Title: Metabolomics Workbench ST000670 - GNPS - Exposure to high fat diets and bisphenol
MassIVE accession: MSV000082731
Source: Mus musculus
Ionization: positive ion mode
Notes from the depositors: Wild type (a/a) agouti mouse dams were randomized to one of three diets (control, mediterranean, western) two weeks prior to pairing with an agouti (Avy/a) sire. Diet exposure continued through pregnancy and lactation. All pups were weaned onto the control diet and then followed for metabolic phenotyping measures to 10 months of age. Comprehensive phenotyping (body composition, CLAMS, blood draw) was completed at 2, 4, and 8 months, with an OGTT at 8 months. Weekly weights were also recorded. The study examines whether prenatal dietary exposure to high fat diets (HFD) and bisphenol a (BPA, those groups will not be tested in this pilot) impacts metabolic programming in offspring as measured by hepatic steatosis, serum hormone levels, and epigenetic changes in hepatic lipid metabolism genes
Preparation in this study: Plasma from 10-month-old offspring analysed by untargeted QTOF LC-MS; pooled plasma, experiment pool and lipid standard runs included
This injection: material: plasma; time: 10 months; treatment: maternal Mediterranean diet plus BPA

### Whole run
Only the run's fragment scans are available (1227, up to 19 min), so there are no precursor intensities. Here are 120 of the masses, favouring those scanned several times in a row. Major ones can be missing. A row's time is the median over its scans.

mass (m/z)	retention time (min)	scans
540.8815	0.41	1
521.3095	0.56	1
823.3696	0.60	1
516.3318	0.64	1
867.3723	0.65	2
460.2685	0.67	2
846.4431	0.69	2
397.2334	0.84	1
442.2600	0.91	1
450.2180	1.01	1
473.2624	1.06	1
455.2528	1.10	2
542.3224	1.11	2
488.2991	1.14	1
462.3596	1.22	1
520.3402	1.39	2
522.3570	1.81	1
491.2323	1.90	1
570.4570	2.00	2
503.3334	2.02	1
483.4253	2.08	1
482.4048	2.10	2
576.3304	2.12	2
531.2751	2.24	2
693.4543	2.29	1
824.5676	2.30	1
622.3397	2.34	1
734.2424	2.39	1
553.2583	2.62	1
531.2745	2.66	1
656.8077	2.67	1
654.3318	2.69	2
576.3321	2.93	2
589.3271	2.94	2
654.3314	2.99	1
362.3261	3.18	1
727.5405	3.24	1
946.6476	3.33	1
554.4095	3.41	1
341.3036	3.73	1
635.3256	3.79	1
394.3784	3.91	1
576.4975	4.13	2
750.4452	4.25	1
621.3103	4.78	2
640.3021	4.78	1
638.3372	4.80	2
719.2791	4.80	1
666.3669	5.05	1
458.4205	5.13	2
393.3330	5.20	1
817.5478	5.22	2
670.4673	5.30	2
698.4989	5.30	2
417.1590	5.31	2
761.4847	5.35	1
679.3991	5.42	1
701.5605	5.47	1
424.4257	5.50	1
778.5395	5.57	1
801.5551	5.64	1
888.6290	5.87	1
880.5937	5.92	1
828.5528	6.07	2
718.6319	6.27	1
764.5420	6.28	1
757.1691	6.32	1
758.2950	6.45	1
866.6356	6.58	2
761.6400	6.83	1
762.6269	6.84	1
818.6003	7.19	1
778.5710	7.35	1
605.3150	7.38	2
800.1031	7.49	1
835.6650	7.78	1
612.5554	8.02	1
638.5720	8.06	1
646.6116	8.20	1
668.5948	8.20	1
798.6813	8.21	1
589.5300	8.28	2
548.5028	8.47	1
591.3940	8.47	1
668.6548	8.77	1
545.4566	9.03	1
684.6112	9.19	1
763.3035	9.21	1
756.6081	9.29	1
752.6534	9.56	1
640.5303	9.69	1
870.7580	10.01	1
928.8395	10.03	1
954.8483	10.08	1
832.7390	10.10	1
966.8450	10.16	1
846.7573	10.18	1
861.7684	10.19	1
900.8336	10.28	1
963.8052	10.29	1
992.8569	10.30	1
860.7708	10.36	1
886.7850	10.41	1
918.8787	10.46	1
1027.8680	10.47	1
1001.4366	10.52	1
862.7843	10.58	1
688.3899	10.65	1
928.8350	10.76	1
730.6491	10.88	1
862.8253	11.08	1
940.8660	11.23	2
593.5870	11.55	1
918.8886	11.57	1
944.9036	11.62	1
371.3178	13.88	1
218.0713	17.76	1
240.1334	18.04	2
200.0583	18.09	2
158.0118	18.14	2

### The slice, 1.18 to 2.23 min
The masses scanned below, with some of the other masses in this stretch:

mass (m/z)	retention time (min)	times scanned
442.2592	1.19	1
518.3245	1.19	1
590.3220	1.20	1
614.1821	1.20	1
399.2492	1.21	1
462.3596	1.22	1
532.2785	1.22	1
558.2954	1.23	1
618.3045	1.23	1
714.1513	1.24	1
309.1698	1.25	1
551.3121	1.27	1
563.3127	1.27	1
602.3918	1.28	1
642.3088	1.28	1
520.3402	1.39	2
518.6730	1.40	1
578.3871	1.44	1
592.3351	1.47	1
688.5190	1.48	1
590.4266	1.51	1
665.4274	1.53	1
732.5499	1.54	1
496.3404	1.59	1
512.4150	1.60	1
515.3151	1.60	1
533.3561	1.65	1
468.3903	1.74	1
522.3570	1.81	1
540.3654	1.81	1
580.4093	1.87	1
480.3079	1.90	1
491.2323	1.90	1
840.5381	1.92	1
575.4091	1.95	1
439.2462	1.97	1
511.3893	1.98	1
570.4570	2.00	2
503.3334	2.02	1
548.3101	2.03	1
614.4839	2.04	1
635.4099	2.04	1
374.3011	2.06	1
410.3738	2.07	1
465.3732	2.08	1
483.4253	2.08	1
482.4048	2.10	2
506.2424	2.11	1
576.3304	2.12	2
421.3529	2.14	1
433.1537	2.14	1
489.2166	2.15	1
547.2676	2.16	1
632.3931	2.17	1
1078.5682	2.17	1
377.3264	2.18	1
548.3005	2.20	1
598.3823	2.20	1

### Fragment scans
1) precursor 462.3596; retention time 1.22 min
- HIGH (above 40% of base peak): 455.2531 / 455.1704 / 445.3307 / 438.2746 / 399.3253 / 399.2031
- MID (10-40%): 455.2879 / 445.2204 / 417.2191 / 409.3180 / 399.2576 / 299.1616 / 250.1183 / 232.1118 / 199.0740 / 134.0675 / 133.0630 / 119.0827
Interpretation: Losses from the precursor: NH3 to 445.3307.

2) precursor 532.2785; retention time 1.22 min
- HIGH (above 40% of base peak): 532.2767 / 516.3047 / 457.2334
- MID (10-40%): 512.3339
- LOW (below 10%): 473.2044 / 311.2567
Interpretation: Best ion formula, uncertain: C24H48KNO7P+. Much of the strong signal is not assigned to this ion.

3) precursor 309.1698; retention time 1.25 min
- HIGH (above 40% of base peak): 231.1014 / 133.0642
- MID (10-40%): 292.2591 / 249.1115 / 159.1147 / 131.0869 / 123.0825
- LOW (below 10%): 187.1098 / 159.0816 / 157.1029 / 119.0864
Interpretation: Likely formula C17H24O5 ([M+H]+, ion C17H25O5+).
Annotated peaks:
  119.0864: C9H11+
  133.0642: C9H9O+
  231.1014: C14H15O3+
  249.1115: C14H17O4+ (loss of C3H8O)

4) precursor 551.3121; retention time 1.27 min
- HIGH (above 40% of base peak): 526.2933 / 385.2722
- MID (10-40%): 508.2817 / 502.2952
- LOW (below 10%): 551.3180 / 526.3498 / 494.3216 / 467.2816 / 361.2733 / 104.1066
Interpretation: Best ion formula, uncertain: C30H48O7P+. Another ion of the same compound would help confirm this. Much of the strong signal is not assigned to this ion.

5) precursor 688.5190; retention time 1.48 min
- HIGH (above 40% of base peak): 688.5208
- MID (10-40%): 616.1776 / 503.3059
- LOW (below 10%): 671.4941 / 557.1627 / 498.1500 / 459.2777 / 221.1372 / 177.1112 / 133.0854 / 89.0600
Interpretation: Best ion formula, uncertain: C34H74NO12+. This scan alone may not settle the call.
Ranked candidates for C34H70O12 [M+NH4]+:
  CCCCCCCCCCCCOCCOCCOCCOCCOCCOCCOCCOCCOCCOCCOCCO (29%)
  not listed (71%)
Annotated peaks:
  89.0600: C4H9O2+
  133.0854: C6H13O3+
  177.1112: C8H17O4+
  221.1372: C10H21O5+
  459.2777: C20H43O11+
  503.3059: C22H47O12+
  671.4941: C34H71O12+ (loss of NH3)
  688.5208: C34H74NO12+ (precursor)

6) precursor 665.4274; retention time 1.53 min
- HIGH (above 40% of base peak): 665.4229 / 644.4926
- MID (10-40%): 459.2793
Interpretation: Best ion formula, uncertain: C32H66KO11+. Another ion of the same compound would help confirm this.

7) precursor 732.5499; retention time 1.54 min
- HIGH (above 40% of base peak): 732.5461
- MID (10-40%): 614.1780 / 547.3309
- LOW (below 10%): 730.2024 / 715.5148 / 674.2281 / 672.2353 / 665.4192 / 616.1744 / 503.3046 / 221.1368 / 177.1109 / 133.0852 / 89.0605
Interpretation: Likely formula C36H74O13 ([M+NH4]+, ion C36H78NO13+). This scan alone may not settle the call.
Ranked candidates for C36H74O13 [M+NH4]+:
  CCCCCCCCCCCCOCCOCCOCCOCCOCCOCCOCCOCCOCCOCCOCCOCCO (27%)
  not listed (73%)
Annotated peaks:
  89.0605: C4H9O2+
  133.0852: C6H13O3+
  177.1109: C8H17O4+
  221.1368: C10H21O5+
  503.3046: C22H47O12+
  547.3309: C24H51O13+
  715.5148: C36H75O13+ (loss of NH3)
  732.5461: C36H78NO13+ (precursor)

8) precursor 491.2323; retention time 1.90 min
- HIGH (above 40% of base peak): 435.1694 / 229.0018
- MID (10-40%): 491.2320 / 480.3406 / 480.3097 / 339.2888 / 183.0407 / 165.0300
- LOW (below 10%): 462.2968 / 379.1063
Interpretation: Best ion formula, uncertain: C23H41O7P2+.
Annotated peaks:
  165.0300: C5H10O4P+
  229.0018: C5H11O6P2+
  339.2888: C21H39O3+
  379.1063: C15H25O7P2+
  435.1694: C19H33O7P2+ (loss of C4H8)
  491.2320: C23H41O7P2+ (precursor)

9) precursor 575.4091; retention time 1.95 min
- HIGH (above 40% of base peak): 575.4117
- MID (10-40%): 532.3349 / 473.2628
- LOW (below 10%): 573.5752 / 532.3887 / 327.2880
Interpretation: Best ion formula, uncertain: C29H60NaO9+. Another ion of the same compound would help confirm this.

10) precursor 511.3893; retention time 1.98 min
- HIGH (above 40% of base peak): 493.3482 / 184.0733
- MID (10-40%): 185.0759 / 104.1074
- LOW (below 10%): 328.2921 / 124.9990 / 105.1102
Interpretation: Likely formula C25H52NO6P ([M+NH4]+, ion C25H56N2O6P+). Class: Glycerophospholipids.
Annotated peaks:
  104.1074: C5H14NO+
  184.0733: C5H15NO4P+

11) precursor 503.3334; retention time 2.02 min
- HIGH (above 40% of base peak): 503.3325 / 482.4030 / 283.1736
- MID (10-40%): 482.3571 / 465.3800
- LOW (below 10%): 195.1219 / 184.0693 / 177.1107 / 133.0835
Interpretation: Ion formula C25H52KO7+; adduct and structure open. Another ion of the same compound would help confirm this.

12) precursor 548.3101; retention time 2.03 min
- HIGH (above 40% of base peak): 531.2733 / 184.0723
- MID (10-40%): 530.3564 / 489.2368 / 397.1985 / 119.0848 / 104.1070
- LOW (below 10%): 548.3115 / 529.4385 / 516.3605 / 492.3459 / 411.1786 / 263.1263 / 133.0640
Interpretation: Losses from the precursor: C3H9N to 489.2368. Fragments with one fitting formula: 119.0848 C9H11+, 104.1070 C5H14NO+.

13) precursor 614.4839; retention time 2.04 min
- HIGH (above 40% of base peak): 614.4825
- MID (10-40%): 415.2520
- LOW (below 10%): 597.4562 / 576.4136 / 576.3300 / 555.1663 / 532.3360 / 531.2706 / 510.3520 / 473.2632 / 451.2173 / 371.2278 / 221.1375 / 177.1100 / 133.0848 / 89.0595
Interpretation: Likely formula C31H64O10 ([M+NH4]+, ion C31H68NO10+).
Ranked candidates for C31H64O10 [M+NH4]+:
  CCCCCCCCCCCCCOCCOCCOCCOCCOCCOCCOCCOCCOCCO (7%)
  CCCCCCCCCCCC(C)OCCOCCOCCOCCOCCOCCOCCOCCOCCO (in silico) (5%)
  CC(C)CCCCCCCCCCOCCOCCOCCOCCOCCOCCOCCOCCOCCO (4%)
  not listed (84%)
Annotated peaks:
  89.0595: C4H9O2+
  133.0848: C6H13O3+
  221.1375: C10H21O5+
  371.2278: C16H35O9+
  415.2520: C18H39O10+
  597.4562: C31H65O10+ (loss of NH3)
  614.4825: C31H68NO10+ (precursor)

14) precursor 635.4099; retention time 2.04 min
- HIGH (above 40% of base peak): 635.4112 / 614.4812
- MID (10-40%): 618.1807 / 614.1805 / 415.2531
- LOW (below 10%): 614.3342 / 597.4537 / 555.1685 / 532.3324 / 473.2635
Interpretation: Comes out with scan 13, and together they fit one molecule, C31H64O10, as [M+NH4]+ there and [M+K]+ here. That would make the ion C31H64KO10+.

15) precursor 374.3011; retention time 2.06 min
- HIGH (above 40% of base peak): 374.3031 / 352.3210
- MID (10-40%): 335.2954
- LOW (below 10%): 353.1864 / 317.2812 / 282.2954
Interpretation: Best ion formula, uncertain: C22H41NNaO2+. Another ion of the same compound would help confirm this.

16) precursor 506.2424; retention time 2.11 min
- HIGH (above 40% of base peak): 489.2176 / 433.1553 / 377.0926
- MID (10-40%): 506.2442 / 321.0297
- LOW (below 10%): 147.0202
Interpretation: Likely formula C23H38O7P2 ([M+NH4]+, ion C23H42NO7P2+).
Ranked candidates for C23H38O7P2 [M+NH4]+:
  CC(C)(C)c1cc(C(C)(C)C)c(OP2OCC3(CO2)COP(=O)(O)OC3)c(C(C)(C)C)c1 (in silico) (18%)
  not listed (82%)
Annotated peaks:
  147.0202: C5H8O3P+
  321.0297: C11H15O7P2+
  377.0926: C15H23O7P2+
  433.1553: C19H31O7P2+ (loss of C4H11N)
  489.2176: C23H39O7P2+ (loss of NH3)
  506.2442: C23H42NO7P2+ (precursor)

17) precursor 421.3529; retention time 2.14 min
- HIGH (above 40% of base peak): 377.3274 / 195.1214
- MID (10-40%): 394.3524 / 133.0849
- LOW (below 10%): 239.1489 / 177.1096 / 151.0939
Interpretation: Likely formula C23H48O6 ([M+H]+, ion C23H49O6+). Class: Organooxygen compounds.
Ranked candidates for C23H48O6 [M+H]+:
  2-[2-[2-[2-(2-tridecoxyethoxy)ethoxy]ethoxy]ethoxy]ethanol, CCCCCCCCCCCCCOCCOCCOCCOCCOCCO (50%)
  CC(C)CCCCCCCCCCOCCOCCOCCOCCOCCO (6%)
  not listed (44%)
Annotated peaks:
  195.1214: C8H19O5+
  239.1489: C10H23O6+
  377.3274: C21H45O5+ (loss of C2H4O)

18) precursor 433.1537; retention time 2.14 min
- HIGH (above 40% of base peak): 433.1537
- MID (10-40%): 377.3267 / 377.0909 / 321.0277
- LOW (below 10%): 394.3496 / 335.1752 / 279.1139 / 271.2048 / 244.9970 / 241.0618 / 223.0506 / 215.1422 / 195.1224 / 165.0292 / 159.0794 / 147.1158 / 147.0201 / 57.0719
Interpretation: Losses from the precursor: C4H8 to 377.0909, H3PO4 to 335.1752.

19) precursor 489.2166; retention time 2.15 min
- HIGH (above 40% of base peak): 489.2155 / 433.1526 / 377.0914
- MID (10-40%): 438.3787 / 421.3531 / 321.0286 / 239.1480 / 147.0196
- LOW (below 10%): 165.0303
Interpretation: Comes out with scan 16, and the two masses fit one molecule, C23H38O7P2, as [M+NH4]+ there and [M+H]+ here. The ion is then C23H39O7P2+.
Annotated peaks:
  147.0196: C5H8O3P+
  165.0303: C5H10O4P+
  321.0286: C11H15O7P2+
  377.0914: C15H23O7P2+
  433.1526: C19H31O7P2+ (loss of C4H8)
  489.2155: C23H39O7P2+ (precursor)

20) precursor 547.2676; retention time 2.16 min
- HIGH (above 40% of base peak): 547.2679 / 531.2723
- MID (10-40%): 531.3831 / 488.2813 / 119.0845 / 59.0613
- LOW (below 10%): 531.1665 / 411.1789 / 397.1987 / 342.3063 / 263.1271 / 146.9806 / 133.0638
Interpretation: Best ion formula, uncertain: C25H45N2O7P2+. Another ion of the same compound would help confirm this.

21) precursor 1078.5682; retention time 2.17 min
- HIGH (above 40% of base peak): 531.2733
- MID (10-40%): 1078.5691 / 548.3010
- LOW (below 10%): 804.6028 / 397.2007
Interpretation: Best ion formula, uncertain: C66H80NO12+. Another ion of the same compound would help confirm this. Much of the strong signal is not assigned to this ion.

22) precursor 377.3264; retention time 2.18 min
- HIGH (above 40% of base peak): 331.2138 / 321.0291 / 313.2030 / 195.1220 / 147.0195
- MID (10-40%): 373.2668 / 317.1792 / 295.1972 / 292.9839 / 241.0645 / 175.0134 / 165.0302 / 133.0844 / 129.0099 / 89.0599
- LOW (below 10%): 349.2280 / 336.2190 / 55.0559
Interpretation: Likely formula C21H44O5 ([M+H]+, ion C21H45O5+).

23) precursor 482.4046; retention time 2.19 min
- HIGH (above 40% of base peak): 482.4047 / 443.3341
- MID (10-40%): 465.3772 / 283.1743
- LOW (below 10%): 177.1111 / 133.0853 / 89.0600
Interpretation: Likely formula C25H52O7 ([M+NH4]+, ion C25H56NO7+). Much of the strong signal is not assigned to this ion.

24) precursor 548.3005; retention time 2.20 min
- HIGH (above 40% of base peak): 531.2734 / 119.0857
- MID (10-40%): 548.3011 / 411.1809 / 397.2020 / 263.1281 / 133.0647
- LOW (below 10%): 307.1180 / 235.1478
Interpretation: Likely formula C33H38O6 ([M+NH4]+, ion C33H42NO6+).
Annotated peaks:
  119.0857: C9H11+
  133.0647: C9H9O+
  235.1478: C18H19+
  263.1281: C15H19O4+
  307.1180: C16H19O6+
  397.2020: C24H29O5+
  411.1809: C24H27O6+
  531.2734: C33H39O6+ (loss of NH3)
  548.3011: C33H42NO6+ (precursor)

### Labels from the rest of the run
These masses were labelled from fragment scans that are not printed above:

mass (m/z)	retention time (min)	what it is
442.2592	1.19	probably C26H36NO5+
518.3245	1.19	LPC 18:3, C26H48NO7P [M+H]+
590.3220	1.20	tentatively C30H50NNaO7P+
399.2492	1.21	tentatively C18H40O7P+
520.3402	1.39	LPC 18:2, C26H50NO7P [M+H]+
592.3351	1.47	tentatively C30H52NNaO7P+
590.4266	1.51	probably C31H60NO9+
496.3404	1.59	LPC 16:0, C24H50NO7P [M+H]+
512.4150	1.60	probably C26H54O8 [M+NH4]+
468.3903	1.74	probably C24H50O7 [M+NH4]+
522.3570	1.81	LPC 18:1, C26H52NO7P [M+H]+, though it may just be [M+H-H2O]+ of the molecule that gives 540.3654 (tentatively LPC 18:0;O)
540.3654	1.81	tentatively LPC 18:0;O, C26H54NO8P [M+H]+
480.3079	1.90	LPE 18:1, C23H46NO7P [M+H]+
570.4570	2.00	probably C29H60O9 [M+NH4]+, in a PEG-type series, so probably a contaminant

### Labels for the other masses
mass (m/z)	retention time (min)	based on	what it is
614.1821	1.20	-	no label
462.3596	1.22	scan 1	no label
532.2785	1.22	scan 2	tentatively C24H48KNO7P+ (the spectrum may be mixed)
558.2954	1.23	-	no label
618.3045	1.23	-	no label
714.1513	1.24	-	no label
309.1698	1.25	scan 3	probably C17H24O5 [M+H]+
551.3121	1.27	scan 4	tentatively C30H48O7P+ (the spectrum may be mixed)
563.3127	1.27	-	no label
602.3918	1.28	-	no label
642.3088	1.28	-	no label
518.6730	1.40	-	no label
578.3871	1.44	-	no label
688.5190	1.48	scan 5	tentatively C34H74NO12+
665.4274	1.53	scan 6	tentatively C32H66KO11+
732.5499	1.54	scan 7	probably C36H74O13 [M+NH4]+
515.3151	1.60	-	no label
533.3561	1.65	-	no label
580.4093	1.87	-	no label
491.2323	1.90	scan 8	tentatively C23H41O7P2+
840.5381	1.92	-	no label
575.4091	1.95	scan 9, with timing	probably [M+Na]+ of the molecule that gives 570.4570 (C29H60O9), in a PEG-type series, so probably a contaminant
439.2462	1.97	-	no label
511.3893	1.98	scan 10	probably C25H52NO6P [M+NH4]+
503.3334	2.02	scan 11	probably C25H52KO7+
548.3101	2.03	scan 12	no label
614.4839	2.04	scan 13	probably C31H64O10 [M+NH4]+, in a PEG-type series, so probably a contaminant
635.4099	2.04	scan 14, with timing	probably [M+K]+ of the molecule that gives 614.4839 (C31H64O10), in a PEG-type series, so probably a contaminant
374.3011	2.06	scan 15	tentatively C22H41NNaO2+
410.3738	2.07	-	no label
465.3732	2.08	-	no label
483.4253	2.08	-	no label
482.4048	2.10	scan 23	probably C25H52O7 [M+NH4]+ (the spectrum may be mixed), in a PEG-type series, so probably a contaminant
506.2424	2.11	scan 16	probably C23H38O7P2 [M+NH4]+
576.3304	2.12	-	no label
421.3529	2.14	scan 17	probably C23H48O6 [M+H]+
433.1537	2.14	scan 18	no label
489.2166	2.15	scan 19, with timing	probably [M+H]+ of the molecule that gives 506.2424 (C23H38O7P2)
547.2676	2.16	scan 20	tentatively C25H45N2O7P2+
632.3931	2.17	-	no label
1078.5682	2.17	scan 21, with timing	probably [2M+NH4]+ of the molecule that gives 548.3005 (C33H38O6)
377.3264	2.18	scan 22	probably C21H44O5 [M+H]+
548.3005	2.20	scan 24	probably C33H38O6 [M+NH4]+
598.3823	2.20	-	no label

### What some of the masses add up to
- At 2.00 min, 2 masses probably come from one molecule, C29H60O9, in a PEG-type series, so probably a contaminant: 570.4570 [M+NH4]+ and 575.4091 [M+Na]+.
- At 2.04 min, 2 masses probably come from one molecule, C31H64O10, in a PEG-type series, so probably a contaminant: 614.4839 [M+NH4]+ and 635.4099 [M+K]+.
- At 2.11 min, 2 masses probably come from one molecule, C23H38O7P2: 506.2424 [M+NH4]+ and 489.2166 [M+H]+.
- At 2.20 min, 2 masses probably come from one molecule, C33H38O6: 548.3005 [M+NH4]+ and 1078.5682 [2M+NH4]+.